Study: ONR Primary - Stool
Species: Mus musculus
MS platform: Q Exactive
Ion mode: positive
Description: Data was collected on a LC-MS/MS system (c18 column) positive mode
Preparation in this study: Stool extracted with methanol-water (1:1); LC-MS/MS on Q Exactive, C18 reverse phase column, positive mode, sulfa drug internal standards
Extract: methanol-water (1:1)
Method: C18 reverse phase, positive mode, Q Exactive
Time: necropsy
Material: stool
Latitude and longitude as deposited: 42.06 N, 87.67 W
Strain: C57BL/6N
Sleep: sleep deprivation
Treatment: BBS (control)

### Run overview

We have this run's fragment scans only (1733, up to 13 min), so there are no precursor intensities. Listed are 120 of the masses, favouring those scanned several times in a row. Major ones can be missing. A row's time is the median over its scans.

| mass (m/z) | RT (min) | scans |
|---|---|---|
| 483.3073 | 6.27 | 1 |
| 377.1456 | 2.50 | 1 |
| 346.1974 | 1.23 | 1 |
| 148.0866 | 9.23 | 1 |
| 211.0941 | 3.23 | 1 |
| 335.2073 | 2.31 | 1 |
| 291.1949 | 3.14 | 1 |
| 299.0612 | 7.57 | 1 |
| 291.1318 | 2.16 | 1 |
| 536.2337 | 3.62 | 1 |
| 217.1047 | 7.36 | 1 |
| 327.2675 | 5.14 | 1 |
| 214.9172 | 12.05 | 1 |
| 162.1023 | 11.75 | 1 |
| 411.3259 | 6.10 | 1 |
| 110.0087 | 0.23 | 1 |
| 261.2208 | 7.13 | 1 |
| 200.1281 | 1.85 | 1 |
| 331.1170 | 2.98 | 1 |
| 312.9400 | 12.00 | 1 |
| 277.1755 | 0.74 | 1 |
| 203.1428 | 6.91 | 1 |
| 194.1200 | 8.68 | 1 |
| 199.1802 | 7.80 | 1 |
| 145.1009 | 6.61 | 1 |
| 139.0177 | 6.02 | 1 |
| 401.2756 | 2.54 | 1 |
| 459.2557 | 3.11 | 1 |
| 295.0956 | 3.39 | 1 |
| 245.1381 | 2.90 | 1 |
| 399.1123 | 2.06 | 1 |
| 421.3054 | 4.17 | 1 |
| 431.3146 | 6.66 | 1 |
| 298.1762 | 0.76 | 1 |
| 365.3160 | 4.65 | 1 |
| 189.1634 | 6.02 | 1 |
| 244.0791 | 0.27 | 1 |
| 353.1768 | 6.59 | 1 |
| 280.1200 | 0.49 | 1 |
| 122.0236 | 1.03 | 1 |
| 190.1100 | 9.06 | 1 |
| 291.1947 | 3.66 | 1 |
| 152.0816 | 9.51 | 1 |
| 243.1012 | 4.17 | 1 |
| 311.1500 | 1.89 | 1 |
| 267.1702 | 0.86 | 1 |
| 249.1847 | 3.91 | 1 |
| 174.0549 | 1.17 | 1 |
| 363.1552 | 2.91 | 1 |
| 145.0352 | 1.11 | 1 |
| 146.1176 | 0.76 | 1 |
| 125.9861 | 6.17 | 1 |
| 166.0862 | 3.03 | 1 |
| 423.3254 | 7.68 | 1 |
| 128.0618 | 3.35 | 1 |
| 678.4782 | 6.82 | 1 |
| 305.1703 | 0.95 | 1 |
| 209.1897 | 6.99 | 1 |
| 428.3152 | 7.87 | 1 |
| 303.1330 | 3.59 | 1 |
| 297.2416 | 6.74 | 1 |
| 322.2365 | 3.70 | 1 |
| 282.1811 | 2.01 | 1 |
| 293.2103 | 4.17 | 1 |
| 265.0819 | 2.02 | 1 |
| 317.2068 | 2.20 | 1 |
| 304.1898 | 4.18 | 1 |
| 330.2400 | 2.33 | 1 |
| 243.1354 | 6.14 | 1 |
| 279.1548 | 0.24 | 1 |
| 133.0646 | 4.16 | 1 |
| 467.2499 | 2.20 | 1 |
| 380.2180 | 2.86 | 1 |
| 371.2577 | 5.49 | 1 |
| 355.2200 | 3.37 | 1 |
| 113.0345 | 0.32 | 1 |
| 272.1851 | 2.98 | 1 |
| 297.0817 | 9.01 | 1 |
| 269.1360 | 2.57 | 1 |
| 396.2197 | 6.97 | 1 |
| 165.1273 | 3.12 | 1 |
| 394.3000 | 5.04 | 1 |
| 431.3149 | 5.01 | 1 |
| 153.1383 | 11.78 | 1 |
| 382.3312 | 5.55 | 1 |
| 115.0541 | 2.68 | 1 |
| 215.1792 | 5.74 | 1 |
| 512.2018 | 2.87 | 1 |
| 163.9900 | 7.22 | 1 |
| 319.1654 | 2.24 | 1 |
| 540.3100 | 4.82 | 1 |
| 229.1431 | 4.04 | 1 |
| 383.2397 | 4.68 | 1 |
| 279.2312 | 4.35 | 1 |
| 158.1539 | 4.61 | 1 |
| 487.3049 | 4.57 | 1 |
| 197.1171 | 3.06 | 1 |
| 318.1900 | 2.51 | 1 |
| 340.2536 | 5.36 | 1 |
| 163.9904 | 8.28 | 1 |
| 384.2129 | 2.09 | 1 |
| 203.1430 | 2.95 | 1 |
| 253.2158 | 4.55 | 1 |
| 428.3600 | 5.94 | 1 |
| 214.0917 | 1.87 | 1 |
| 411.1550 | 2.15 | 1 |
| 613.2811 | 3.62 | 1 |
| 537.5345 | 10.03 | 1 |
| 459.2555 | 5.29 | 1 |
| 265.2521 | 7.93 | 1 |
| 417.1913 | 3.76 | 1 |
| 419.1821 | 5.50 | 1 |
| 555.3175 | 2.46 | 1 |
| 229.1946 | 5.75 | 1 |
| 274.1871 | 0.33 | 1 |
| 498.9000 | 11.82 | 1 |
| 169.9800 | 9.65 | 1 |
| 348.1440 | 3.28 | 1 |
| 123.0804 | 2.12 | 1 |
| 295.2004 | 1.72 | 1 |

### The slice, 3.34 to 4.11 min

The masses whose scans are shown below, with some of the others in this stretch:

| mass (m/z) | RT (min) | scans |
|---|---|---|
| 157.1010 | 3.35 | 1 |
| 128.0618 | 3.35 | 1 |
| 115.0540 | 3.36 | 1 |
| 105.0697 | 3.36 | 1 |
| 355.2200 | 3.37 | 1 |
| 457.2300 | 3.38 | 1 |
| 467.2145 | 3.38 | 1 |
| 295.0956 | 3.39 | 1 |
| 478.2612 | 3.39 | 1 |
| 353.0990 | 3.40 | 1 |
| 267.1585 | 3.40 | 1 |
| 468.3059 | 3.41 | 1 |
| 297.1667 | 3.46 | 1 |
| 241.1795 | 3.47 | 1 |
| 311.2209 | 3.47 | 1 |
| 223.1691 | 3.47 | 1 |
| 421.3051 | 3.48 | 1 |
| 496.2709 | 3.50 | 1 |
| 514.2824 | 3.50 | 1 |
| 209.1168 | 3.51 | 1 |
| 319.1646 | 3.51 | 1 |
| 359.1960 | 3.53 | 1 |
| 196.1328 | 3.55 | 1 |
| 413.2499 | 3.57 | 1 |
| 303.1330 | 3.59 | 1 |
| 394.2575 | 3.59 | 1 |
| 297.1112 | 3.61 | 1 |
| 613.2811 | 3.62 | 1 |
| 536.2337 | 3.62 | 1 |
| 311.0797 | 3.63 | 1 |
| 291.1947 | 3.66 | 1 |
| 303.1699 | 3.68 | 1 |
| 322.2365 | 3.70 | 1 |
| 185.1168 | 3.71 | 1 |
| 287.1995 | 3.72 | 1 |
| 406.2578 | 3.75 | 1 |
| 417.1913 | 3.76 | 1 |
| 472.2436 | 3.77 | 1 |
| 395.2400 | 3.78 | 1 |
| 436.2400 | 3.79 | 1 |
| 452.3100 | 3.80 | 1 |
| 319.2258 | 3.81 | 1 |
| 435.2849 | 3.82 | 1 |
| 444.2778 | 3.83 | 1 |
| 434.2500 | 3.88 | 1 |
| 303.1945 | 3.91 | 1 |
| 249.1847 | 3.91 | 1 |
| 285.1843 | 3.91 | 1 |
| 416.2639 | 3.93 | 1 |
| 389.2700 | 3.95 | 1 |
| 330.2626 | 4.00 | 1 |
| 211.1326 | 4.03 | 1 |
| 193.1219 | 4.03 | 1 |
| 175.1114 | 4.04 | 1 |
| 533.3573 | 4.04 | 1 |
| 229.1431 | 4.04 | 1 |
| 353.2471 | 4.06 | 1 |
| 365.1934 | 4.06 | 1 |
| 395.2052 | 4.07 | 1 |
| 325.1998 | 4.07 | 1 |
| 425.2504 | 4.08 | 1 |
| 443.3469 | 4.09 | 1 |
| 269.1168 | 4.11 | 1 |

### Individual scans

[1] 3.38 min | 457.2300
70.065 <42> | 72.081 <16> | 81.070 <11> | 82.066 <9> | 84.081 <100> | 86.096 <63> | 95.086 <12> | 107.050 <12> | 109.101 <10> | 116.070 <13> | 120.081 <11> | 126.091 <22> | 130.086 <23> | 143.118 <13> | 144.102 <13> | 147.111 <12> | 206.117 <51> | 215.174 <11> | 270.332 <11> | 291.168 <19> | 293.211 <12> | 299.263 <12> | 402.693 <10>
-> Low-mass fragments fit 144.102 C7H14NO2+, 143.118 C7H15N2O+, 130.086 C6H12NO2+, 126.091 C7H12NO+, 120.081 C8H10N+, 116.070 C5H10NO2+, 109.101 C8H13+, 107.050 C7H7O+, 95.086 C7H11+, 86.096 C5H12N+, 84.081 C5H10N+, 82.066 C5H8N+, 81.070 C6H9+, 72.081 C4H10N+, 70.065 C4H8N+. Possible markers: 86.096 (leucine or isoleucine immonium), 84.081 (lysine or pipecolate immonium), 70.065 (proline immonium).

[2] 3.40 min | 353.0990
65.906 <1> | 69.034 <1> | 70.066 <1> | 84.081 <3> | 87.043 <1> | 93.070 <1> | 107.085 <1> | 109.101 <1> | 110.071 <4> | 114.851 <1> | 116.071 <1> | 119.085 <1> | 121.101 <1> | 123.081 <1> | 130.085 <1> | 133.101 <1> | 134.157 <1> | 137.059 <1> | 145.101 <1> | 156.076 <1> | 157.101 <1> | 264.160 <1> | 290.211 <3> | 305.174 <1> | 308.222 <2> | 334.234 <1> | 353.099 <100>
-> Low-mass fragments fit 157.101 C12H13+, 156.076 C6H10N3O2+, 145.101 C11H13+, 133.101 C10H13+, 123.081 C8H11O+, 121.101 C9H13+, 119.085 C9H11+, 116.071 C5H10NO2+, 110.071 C5H8N3+, 109.101 C8H13+, 107.085 C8H11+, 93.070 C7H9+, 87.043 C4H7O2+, 84.081 C5H10N+, 70.066 C4H8N+, 69.034 C4H5O+. Possible markers: 110.071 (histidine immonium), 84.081 (lysine or pipecolate immonium), 70.066 (proline immonium).

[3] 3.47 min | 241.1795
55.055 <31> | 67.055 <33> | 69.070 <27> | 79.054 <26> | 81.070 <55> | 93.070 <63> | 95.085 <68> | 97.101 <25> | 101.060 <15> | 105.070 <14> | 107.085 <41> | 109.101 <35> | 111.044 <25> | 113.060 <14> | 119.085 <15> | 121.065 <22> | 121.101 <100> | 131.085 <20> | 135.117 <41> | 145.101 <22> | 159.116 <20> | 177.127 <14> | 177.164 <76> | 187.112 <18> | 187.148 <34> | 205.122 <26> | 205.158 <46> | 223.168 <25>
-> Composition C14H25O3+; not identified further.
Fragment ions: 205.158: C14H21O+; 187.148: C14H19+; 177.164: C13H21+; 177.127: C12H17O+; 159.116: C12H15+; 145.101: C11H13+; 135.117: C10H15+; 131.085: C10H11+; 121.101: C9H13+; 121.065: C8H9O+; 119.085: C9H11+; 113.060: C6H9O2+; 111.044: C6H7O2+; 109.101: C8H13+; 107.085: C8H11+; 105.070: C8H9+; 101.060: C5H9O2+; 97.101: C7H13+; 95.085: C7H11+; 93.070: C7H9+; 81.070: C6H9+; 79.054: C6H7+; 69.070: C5H9+; 67.055: C5H7+; 55.055: C4H7+

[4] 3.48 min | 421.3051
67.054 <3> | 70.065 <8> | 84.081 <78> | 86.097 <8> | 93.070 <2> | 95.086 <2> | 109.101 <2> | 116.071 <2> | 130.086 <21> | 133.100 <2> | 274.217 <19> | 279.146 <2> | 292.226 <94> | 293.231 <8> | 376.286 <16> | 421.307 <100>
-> Ion formula probably C24H41N2O4+.
Fragment ions: 421.307: C24H41N2O4+ precursor; 292.226: C18H30NO2+; 274.217: C18H28NO+; 130.086: C6H12NO2+; 86.097: C5H12N+; 84.081: C5H10N+; 70.065: C4H8N+

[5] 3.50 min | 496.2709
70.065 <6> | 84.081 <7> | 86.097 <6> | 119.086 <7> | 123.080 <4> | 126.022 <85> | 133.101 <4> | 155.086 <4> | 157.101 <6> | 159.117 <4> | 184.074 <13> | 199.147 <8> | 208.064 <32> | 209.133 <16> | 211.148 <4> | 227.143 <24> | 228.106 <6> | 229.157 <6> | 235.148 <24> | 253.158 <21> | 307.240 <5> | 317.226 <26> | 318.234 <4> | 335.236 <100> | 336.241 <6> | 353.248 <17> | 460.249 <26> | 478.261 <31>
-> Composition C26H42NO6S+; not identified further. Class: Steroids and steroid derivatives.
Fragment ions: 478.261: C26H40NO5S+; 353.248: C24H33O2+; 335.236: C24H31O+; 317.226: C24H29+; 253.158: C18H21O+; 235.148: C18H19+; 228.106: C11H18NO2S+; 227.143: C16H19O+; 211.148: C16H19+; 209.133: C16H17+; 208.064: C7H14NO4S+; 199.147: C15H19+; 159.117: C12H15+; 157.101: C12H13+; 155.086: C12H11+; 133.101: C10H13+; 126.022: C2H8NO3S+; 123.080: C8H11O+; 119.086: C9H11+; 86.097: C5H12N+; 84.081: C5H10N+; 70.065: C4H8N+

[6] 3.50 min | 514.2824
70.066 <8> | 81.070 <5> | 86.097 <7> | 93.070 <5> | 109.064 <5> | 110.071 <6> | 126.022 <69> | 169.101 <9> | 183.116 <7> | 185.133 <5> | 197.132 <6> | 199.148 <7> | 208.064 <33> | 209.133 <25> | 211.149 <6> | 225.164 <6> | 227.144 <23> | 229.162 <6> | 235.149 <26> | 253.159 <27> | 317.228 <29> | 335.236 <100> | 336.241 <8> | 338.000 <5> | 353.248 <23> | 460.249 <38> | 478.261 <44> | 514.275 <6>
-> [M+H]+ of C26H43NO7S; best candidate, uncertain: 7-oxo-taurodeoxycholate, CC(CCC(=O)NCCS(=O)(=O)O)C1CCC2C3C(=O)CC4CC(O)CCC4(C)C3CC(O)C12C.
Chance of each structure for C26H43NO7S [M+H]+: 0.53 7-oxo-taurodeoxycholate, CC(CCC(=O)NCCS(=O)(=O)O)C1CCC2C3C(=O)CC4CC(O)CCC4(C)C3CC(O)C12C; 0.47 not listed
Fragment ions: 478.261: C26H40NO5S+; 353.248: C24H33O2+; 335.236: C24H31O+; 253.159: C18H21O+; 229.162: C13H25OS+; 227.144: C16H19O+; 225.164: C17H21+; 209.133: C16H17+; 208.064: C7H14NO4S+; 199.148: C15H19+; 197.132: C15H17+; 185.133: C14H17+; 183.116: C14H15+; 169.101: C13H13+; 126.022: C2H8NO3S+; 109.064: C7H9O+; 93.070: C7H9+; 86.097: C5H12N+; 81.070: C6H9+; 70.066: C4H8N+

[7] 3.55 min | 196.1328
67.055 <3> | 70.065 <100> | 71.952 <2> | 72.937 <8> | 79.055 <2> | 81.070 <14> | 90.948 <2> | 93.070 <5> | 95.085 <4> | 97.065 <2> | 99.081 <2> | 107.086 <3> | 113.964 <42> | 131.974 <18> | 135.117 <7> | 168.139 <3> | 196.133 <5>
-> Composition C11H18NO2+; not identified further.
Chance of each structure for C11H19NO3 [M+H-H2O]+: 0.08 1-(4-methylpentanoyl)pyrrolidine-2-carboxylic acid, CC(C)CCC(=O)N1CCCC1C(=O)O (in silico); 0.06 1-hexanoylpyrrolidine-2-carboxylic acid, CCCCCC(=O)N1CCCC1C(=O)O; 0.86 not listed
Fragment ions: 196.133: C11H18NO2+ precursor; 135.117: C10H15+; 95.085: C7H11+; 93.070: C7H9+; 81.070: C6H9+; 70.065: C4H8N+

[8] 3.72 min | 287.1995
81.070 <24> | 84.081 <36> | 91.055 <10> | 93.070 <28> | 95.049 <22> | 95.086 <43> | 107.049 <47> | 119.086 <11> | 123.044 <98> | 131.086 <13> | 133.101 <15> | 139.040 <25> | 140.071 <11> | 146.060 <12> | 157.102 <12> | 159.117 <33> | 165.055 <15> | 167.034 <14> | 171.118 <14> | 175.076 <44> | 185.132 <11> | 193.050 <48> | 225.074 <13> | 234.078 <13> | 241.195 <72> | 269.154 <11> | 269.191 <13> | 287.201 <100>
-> Precursor loses CH2O2 to 241.195. Low-mass fragments fit 159.117 C12H15+, 157.102 C12H13+, 133.101 C10H13+, 131.086 C10H11+, 123.044 C7H7O2+, 119.086 C9H11+, 107.049 C7H7O+, 95.086 C7H11+, 95.049 C6H7O+, 93.070 C7H9+, 91.055 C7H7+, 84.081 C5H10N+, 81.070 C6H9+. Possible markers: 84.081 (lysine or pipecolate immonium).

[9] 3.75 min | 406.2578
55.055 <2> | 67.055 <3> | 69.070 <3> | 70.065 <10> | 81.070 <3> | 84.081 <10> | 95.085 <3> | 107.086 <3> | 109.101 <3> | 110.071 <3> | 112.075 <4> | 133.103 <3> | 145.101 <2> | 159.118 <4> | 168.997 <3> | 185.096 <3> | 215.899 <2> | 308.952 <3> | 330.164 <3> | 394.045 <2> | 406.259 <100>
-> Low-mass fragments fit 145.101 C11H13+, 112.075 C6H10NO+, 110.071 C5H8N3+, 109.101 C8H13+, 107.086 C8H11+, 95.085 C7H11+, 84.081 C5H10N+, 81.070 C6H9+, 70.065 C4H8N+, 69.070 C5H9+, 67.055 C5H7+. Possible markers: 110.071 (histidine immonium), 84.081 (lysine or pipecolate immonium), 70.065 (proline immonium).

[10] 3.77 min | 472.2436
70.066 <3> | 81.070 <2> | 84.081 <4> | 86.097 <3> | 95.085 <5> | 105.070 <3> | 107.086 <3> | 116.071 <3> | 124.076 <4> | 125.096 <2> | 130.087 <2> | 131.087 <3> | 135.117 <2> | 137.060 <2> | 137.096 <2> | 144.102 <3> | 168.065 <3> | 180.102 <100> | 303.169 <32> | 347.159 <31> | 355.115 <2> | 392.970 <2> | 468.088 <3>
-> Composition C25H34N3O6+; not identified further. Another ion of the same compound would help confirm this.
Fragment ions: 347.159: C18H23N2O5+; 180.102: C10H14NO2+; 124.076: C7H10NO+; 95.085: C7H11+

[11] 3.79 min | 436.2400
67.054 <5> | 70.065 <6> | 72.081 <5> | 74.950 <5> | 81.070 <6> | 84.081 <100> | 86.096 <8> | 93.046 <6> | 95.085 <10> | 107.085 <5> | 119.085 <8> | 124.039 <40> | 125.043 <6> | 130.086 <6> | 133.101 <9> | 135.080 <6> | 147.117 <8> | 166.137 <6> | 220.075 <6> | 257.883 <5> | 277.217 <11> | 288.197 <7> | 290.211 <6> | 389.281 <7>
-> Low-mass fragments fit 147.117 C11H15+, 133.101 C10H13+, 130.086 C6H12NO2+, 124.039 C6H6NO2+, 119.085 C9H11+, 95.085 C7H11+, 86.096 C5H12N+, 84.081 C5H10N+, 81.070 C6H9+, 72.081 C4H10N+, 70.065 C4H8N+. Possible markers: 84.081 (lysine or pipecolate immonium).

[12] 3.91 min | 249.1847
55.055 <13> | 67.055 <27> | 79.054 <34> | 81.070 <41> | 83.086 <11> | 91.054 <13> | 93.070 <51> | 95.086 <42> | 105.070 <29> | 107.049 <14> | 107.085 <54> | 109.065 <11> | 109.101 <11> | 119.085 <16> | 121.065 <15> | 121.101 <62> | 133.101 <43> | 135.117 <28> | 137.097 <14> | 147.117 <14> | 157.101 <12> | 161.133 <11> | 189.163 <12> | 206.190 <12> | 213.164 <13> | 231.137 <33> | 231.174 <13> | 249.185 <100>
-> Precursor loses H2O to 231.174, 2 H2O to 213.164, C2H4O2 to 189.163. Low-mass fragments fit 161.133 C12H17+, 147.117 C11H15+, 137.097 C9H13O+, 135.117 C10H15+, 133.101 C10H13+, 121.101 C9H13+, 121.065 C8H9O+, 119.085 C9H11+, 109.101 C8H13+, 109.065 C7H9O+, 107.085 C8H11+, 107.049 C7H7O+, 105.070 C8H9+, 95.086 C7H11+, 93.070 C7H9+, 91.054 C7H7+, 83.086 C6H11+, 81.070 C6H9+, 79.054 C6H7+, 67.055 C5H7+, 55.055 C4H7+. Possible markers: 91.054 (benzyl or tropylium).

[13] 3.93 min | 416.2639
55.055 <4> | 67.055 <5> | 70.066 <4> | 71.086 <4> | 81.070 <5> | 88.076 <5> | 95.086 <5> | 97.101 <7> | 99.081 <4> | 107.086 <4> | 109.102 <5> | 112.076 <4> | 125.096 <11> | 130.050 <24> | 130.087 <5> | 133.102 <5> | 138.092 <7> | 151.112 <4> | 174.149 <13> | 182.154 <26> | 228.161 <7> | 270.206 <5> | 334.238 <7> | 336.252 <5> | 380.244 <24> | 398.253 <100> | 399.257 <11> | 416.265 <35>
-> Ion formula probably C21H38NO7+.
Fragment ions: 416.265: C21H38NO7+ precursor; 398.253: C21H36NO6+; 380.244: C21H34NO5+; 336.252: C20H34NO3+; 334.238: C20H32NO3+; 270.206: C15H28NO3+; 182.154: C11H20NO+; 174.149: C9H20NO2+; 151.112: C10H15O+; 138.092: C8H12NO+; 133.102: C10H13+; 130.087: C6H12NO2+; 130.050: C5H8NO3+; 125.096: C8H13O+; 112.076: C6H10NO+; 109.102: C8H13+; 107.086: C8H11+; 99.081: C6H11O+; 97.101: C7H13+; 95.086: C7H11+; 88.076: C4H10NO+; 81.070: C6H9+; 71.086: C5H11+; 70.066: C4H8N+; 67.055: C5H7+; 55.055: C4H7+

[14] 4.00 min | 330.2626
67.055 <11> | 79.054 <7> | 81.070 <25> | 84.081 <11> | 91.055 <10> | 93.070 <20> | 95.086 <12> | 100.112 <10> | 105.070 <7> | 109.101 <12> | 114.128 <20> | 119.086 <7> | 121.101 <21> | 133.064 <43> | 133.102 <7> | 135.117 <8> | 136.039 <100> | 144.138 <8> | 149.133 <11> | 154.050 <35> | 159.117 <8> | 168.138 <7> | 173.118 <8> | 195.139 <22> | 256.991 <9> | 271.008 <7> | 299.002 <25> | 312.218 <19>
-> Ion formula probably C18H36NO4+.

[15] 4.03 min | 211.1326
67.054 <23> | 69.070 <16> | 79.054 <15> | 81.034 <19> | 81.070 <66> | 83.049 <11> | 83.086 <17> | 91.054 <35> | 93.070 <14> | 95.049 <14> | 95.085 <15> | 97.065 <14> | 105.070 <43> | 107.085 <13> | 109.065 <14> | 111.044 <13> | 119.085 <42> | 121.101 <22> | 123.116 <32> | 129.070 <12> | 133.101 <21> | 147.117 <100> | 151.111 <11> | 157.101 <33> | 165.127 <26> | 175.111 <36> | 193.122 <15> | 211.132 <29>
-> A weak lead: FA 12:2;O2, C12H20O4, [M+H-H2O]+.
Fragment ions: 211.132: C12H19O3+ precursor; 193.122: C12H17O2+; 175.111: C12H15O+; 165.127: C11H17O+; 157.101: C12H13+; 151.111: C10H15O+; 147.117: C11H15+; 133.101: C10H13+; 129.070: C10H9+; 123.116: C9H15+; 121.101: C9H13+; 119.085: C9H11+; 111.044: C6H7O2+; 109.065: C7H9O+; 107.085: C8H11+; 105.070: C8H9+; 97.065: C6H9O+; 95.085: C7H11+; 95.049: C6H7O+; 93.070: C7H9+; 91.054: C7H7+; 83.086: C6H11+; 83.049: C5H7O+; 81.070: C6H9+; 81.034: C5H5O+; 79.054: C6H7+; 69.070: C5H9+; 67.054: C5H7+

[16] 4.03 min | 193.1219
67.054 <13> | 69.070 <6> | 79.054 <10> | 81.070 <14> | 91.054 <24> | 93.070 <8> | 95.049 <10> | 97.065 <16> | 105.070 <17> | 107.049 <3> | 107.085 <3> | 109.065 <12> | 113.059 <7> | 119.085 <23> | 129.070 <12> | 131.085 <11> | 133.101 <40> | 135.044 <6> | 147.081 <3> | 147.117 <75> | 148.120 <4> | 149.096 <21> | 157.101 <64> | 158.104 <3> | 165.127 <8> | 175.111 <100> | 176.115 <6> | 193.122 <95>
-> Appears at about the same time as scan 15, and the two masses fit one molecule, C12H20O4, as [M+H-H2O]+ there and [M+H-2H2O]+ here. So this ion is probably C12H17O2+.
Fragment ions: 193.122: C12H17O2+ precursor; 175.111: C12H15O+; 165.127: C11H17O+; 157.101: C12H13+; 149.096: C10H13O+; 147.117: C11H15+; 135.044: C8H7O2+; 133.101: C10H13+; 131.085: C10H11+; 129.070: C10H9+; 119.085: C9H11+; 113.059: C6H9O2+; 109.065: C7H9O+; 105.070: C8H9+; 97.065: C6H9O+; 95.049: C6H7O+; 93.070: C7H9+; 91.054: C7H7+; 81.070: C6H9+; 79.054: C6H7+; 69.070: C5H9+; 67.054: C5H7+

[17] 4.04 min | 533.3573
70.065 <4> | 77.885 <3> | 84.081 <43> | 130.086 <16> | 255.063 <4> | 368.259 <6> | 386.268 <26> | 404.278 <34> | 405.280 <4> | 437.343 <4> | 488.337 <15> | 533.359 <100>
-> Ion formula probably C30H49N2O6+.
Fragment ions: 533.359: C30H49N2O6+ precursor; 488.337: C29H46NO5+; 404.278: C24H38NO4+; 386.268: C24H36NO3+; 368.259: C24H34NO2+; 130.086: C6H12NO2+; 84.081: C5H10N+; 70.065: C4H8N+

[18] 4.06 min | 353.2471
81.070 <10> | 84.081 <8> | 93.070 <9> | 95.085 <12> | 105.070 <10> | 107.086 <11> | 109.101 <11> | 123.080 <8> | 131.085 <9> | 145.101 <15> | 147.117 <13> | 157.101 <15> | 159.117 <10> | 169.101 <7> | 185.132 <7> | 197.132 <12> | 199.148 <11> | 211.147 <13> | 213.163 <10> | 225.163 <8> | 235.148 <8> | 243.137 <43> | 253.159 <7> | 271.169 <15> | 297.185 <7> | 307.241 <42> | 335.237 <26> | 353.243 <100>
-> Precursor loses H2O to 335.237, CH2O2 to 307.241, C4H8 to 297.185. Low-mass fragments fit 169.101 C13H13+, 159.117 C12H15+, 157.101 C12H13+, 147.117 C11H15+, 145.101 C11H13+, 131.085 C10H11+, 123.080 C8H11O+, 109.101 C8H13+, 107.086 C8H11+, 105.070 C8H9+, 95.085 C7H11+, 93.070 C7H9+, 84.081 C5H10N+, 81.070 C6H9+. Possible markers: 84.081 (lysine or pipecolate immonium).

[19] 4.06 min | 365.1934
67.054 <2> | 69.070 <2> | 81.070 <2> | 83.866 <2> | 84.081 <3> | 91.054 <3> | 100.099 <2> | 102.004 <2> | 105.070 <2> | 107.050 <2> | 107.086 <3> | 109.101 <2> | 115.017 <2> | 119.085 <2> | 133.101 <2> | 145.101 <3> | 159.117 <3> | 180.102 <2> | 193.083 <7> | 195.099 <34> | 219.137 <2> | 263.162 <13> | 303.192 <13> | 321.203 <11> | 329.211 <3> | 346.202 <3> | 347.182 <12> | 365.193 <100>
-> Likely formula C18H30O6 ([M+Na]+, ion C18H30NaO6+).
Fragment ions: 365.193: C18H30NaO6+ precursor; 347.182: C18H28NaO5+; 321.203: C17H30NaO4+; 303.192: C17H28NaO3+; 263.162: C14H24NaO3+; 219.137: C14H19O2+; 195.099: C9H16NaO3+; 193.083: C9H14NaO3+; 159.117: C12H15+; 145.101: C11H13+; 133.101: C10H13+; 119.085: C9H11+; 109.101: C8H13+; 107.086: C8H11+; 107.050: C7H7O+; 105.070: C8H9+; 91.054: C7H7+; 81.070: C6H9+; 69.070: C5H9+; 67.054: C5H7+

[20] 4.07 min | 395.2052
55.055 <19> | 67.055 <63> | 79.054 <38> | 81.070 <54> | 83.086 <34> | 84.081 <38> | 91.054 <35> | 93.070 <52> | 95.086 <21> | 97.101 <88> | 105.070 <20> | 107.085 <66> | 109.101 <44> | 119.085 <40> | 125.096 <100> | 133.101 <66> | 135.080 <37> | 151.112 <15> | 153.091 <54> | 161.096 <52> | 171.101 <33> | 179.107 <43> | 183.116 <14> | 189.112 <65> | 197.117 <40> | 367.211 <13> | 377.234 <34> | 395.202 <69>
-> Precursor loses CO to 367.211. Low-mass fragments fit 171.101 C9H15O3+, 151.112 C10H15O+, 135.080 C9H11O+, 133.101 C10H13+, 125.096 C8H13O+, 119.085 C9H11+, 109.101 C8H13+, 107.085 C8H11+, 105.070 C8H9+, 97.101 C7H13+, 95.086 C7H11+, 93.070 C7H9+, 91.054 C7H7+, 84.081 C5H10N+, 83.086 C6H11+, 81.070 C6H9+, 79.054 C6H7+, 67.055 C5H7+, 55.055 C4H7+. Possible markers: 91.054 (benzyl or tropylium), 84.081 (lysine or pipecolate immonium).

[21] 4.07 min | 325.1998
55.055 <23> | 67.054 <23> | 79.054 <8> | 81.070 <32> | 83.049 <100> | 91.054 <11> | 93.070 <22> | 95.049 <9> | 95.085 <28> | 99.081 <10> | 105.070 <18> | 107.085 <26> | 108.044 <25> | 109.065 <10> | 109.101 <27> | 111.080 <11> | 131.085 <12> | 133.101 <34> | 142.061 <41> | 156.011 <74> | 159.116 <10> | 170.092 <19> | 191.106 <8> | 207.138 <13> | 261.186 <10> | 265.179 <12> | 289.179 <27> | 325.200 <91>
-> Composition C18H29O5+; not identified further. This scan alone may not settle the call.
Fragment ions: 325.200: C18H29O5+ precursor; 289.179: C18H25O3+; 265.179: C16H25O3+; 261.186: C17H25O2+; 207.138: C13H19O2+; 191.106: C12H15O2+; 159.116: C12H15+; 133.101: C10H13+; 131.085: C10H11+; 111.080: C7H11O+; 109.101: C8H13+; 109.065: C7H9O+; 107.085: C8H11+; 105.070: C8H9+; 99.081: C6H11O+; 95.085: C7H11+; 95.049: C6H7O+; 93.070: C7H9+; 91.054: C7H7+; 83.049: C5H7O+; 81.070: C6H9+; 79.054: C6H7+; 67.054: C5H7+; 55.055: C4H7+

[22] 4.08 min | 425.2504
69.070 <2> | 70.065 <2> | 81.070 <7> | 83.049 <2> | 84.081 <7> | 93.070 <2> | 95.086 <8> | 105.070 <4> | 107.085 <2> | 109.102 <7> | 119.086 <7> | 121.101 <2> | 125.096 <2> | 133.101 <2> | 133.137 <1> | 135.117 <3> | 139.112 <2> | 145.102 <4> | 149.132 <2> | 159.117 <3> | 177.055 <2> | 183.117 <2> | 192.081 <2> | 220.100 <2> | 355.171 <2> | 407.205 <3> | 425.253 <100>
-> Low-mass fragments fit 159.117 C12H15+, 149.132 C11H17+, 145.102 C11H13+, 139.112 C9H15O+, 135.117 C10H15+, 133.101 C10H13+, 125.096 C8H13O+, 121.101 C9H13+, 119.086 C9H11+, 109.102 C8H13+, 107.085 C8H11+, 105.070 C8H9+, 95.086 C7H11+, 93.070 C7H9+, 84.081 C5H10N+, 83.049 C5H7O+, 81.070 C6H9+, 70.065 C4H8N+, 69.070 C5H9+. Possible markers: 84.081 (lysine or pipecolate immonium), 70.065 (proline immonium).

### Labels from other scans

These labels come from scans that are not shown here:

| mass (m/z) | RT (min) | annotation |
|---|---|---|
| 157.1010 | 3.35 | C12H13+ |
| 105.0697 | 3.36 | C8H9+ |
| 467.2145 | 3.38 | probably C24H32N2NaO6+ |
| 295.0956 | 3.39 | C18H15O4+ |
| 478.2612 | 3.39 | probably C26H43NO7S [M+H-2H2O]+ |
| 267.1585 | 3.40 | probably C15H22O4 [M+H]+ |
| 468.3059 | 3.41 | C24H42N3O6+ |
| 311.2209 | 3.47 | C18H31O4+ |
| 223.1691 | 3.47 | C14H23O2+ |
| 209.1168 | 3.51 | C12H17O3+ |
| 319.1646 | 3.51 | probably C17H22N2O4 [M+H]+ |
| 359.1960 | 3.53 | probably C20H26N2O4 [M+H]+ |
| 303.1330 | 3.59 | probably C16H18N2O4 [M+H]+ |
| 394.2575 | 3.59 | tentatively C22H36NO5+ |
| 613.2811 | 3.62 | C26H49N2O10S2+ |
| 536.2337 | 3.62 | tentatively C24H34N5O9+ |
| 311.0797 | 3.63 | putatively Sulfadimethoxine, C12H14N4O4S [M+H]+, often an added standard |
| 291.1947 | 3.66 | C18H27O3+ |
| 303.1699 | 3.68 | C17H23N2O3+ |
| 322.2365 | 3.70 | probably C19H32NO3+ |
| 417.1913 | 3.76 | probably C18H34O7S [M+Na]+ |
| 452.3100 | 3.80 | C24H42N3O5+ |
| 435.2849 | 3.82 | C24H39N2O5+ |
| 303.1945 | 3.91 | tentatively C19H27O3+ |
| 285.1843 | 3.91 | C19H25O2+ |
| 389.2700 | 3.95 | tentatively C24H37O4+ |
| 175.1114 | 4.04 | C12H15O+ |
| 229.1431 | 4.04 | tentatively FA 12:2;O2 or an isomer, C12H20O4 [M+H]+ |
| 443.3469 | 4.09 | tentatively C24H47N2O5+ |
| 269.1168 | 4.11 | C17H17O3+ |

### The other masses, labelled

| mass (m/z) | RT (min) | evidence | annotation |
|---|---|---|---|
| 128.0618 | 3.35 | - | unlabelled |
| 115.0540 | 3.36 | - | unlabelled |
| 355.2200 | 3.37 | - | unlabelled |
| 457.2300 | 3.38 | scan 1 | unlabelled |
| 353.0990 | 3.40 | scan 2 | unlabelled |
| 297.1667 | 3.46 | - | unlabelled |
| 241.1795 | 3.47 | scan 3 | C14H25O3+ |
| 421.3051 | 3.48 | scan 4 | tentatively C24H41N2O4+ |
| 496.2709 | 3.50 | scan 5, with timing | probably [M+H-H2O]+ of the molecule that gives 514.2824 (tentatively 7-oxo-taurodeoxycholate) |
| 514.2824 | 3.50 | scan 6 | tentatively 7-oxo-taurodeoxycholate, C26H43NO7S [M+H]+ |
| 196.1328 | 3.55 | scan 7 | C11H18NO2+ |
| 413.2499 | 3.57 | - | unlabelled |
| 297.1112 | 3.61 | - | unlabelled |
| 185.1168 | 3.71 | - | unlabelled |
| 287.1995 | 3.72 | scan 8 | unlabelled |
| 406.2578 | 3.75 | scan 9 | unlabelled |
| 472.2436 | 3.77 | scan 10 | probably C25H34N3O6+ |
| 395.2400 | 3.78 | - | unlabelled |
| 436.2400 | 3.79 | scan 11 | unlabelled |
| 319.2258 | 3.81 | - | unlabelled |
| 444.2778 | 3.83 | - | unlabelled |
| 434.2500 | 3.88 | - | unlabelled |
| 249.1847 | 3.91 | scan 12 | unlabelled |
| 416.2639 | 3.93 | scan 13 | tentatively C21H38NO7+ |
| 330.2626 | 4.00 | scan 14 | tentatively C18H36NO4+ |
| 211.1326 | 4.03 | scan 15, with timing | probably [M+H-H2O]+ of the molecule that gives 229.1431 (tentatively FA 12:2;O2 or an isomer) |
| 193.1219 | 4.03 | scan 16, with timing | probably [M+H-2H2O]+ of the molecule that gives 229.1431 (tentatively FA 12:2;O2 or an isomer) |
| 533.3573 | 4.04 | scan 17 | tentatively C30H49N2O6+ |
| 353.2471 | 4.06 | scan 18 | unlabelled |
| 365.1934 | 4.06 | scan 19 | probably C18H30O6 [M+Na]+ |
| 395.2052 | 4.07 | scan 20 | unlabelled |
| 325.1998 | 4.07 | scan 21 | probably C18H29O5+ |
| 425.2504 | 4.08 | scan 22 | unlabelled |

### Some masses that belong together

- At 3.50 min, 2 masses probably come from one molecule, tentatively 7-oxo-taurodeoxycholate (C26H43NO7S): 514.2824 [M+H]+ and 496.2709 [M+H-H2O]+.
- At 4.04 min, 3 masses probably come from one molecule, tentatively FA 12:2;O2 or an isomer (C12H20O4): 229.1431 [M+H]+, 211.1326 [M+H-H2O]+ and 193.1219 [M+H-2H2O]+.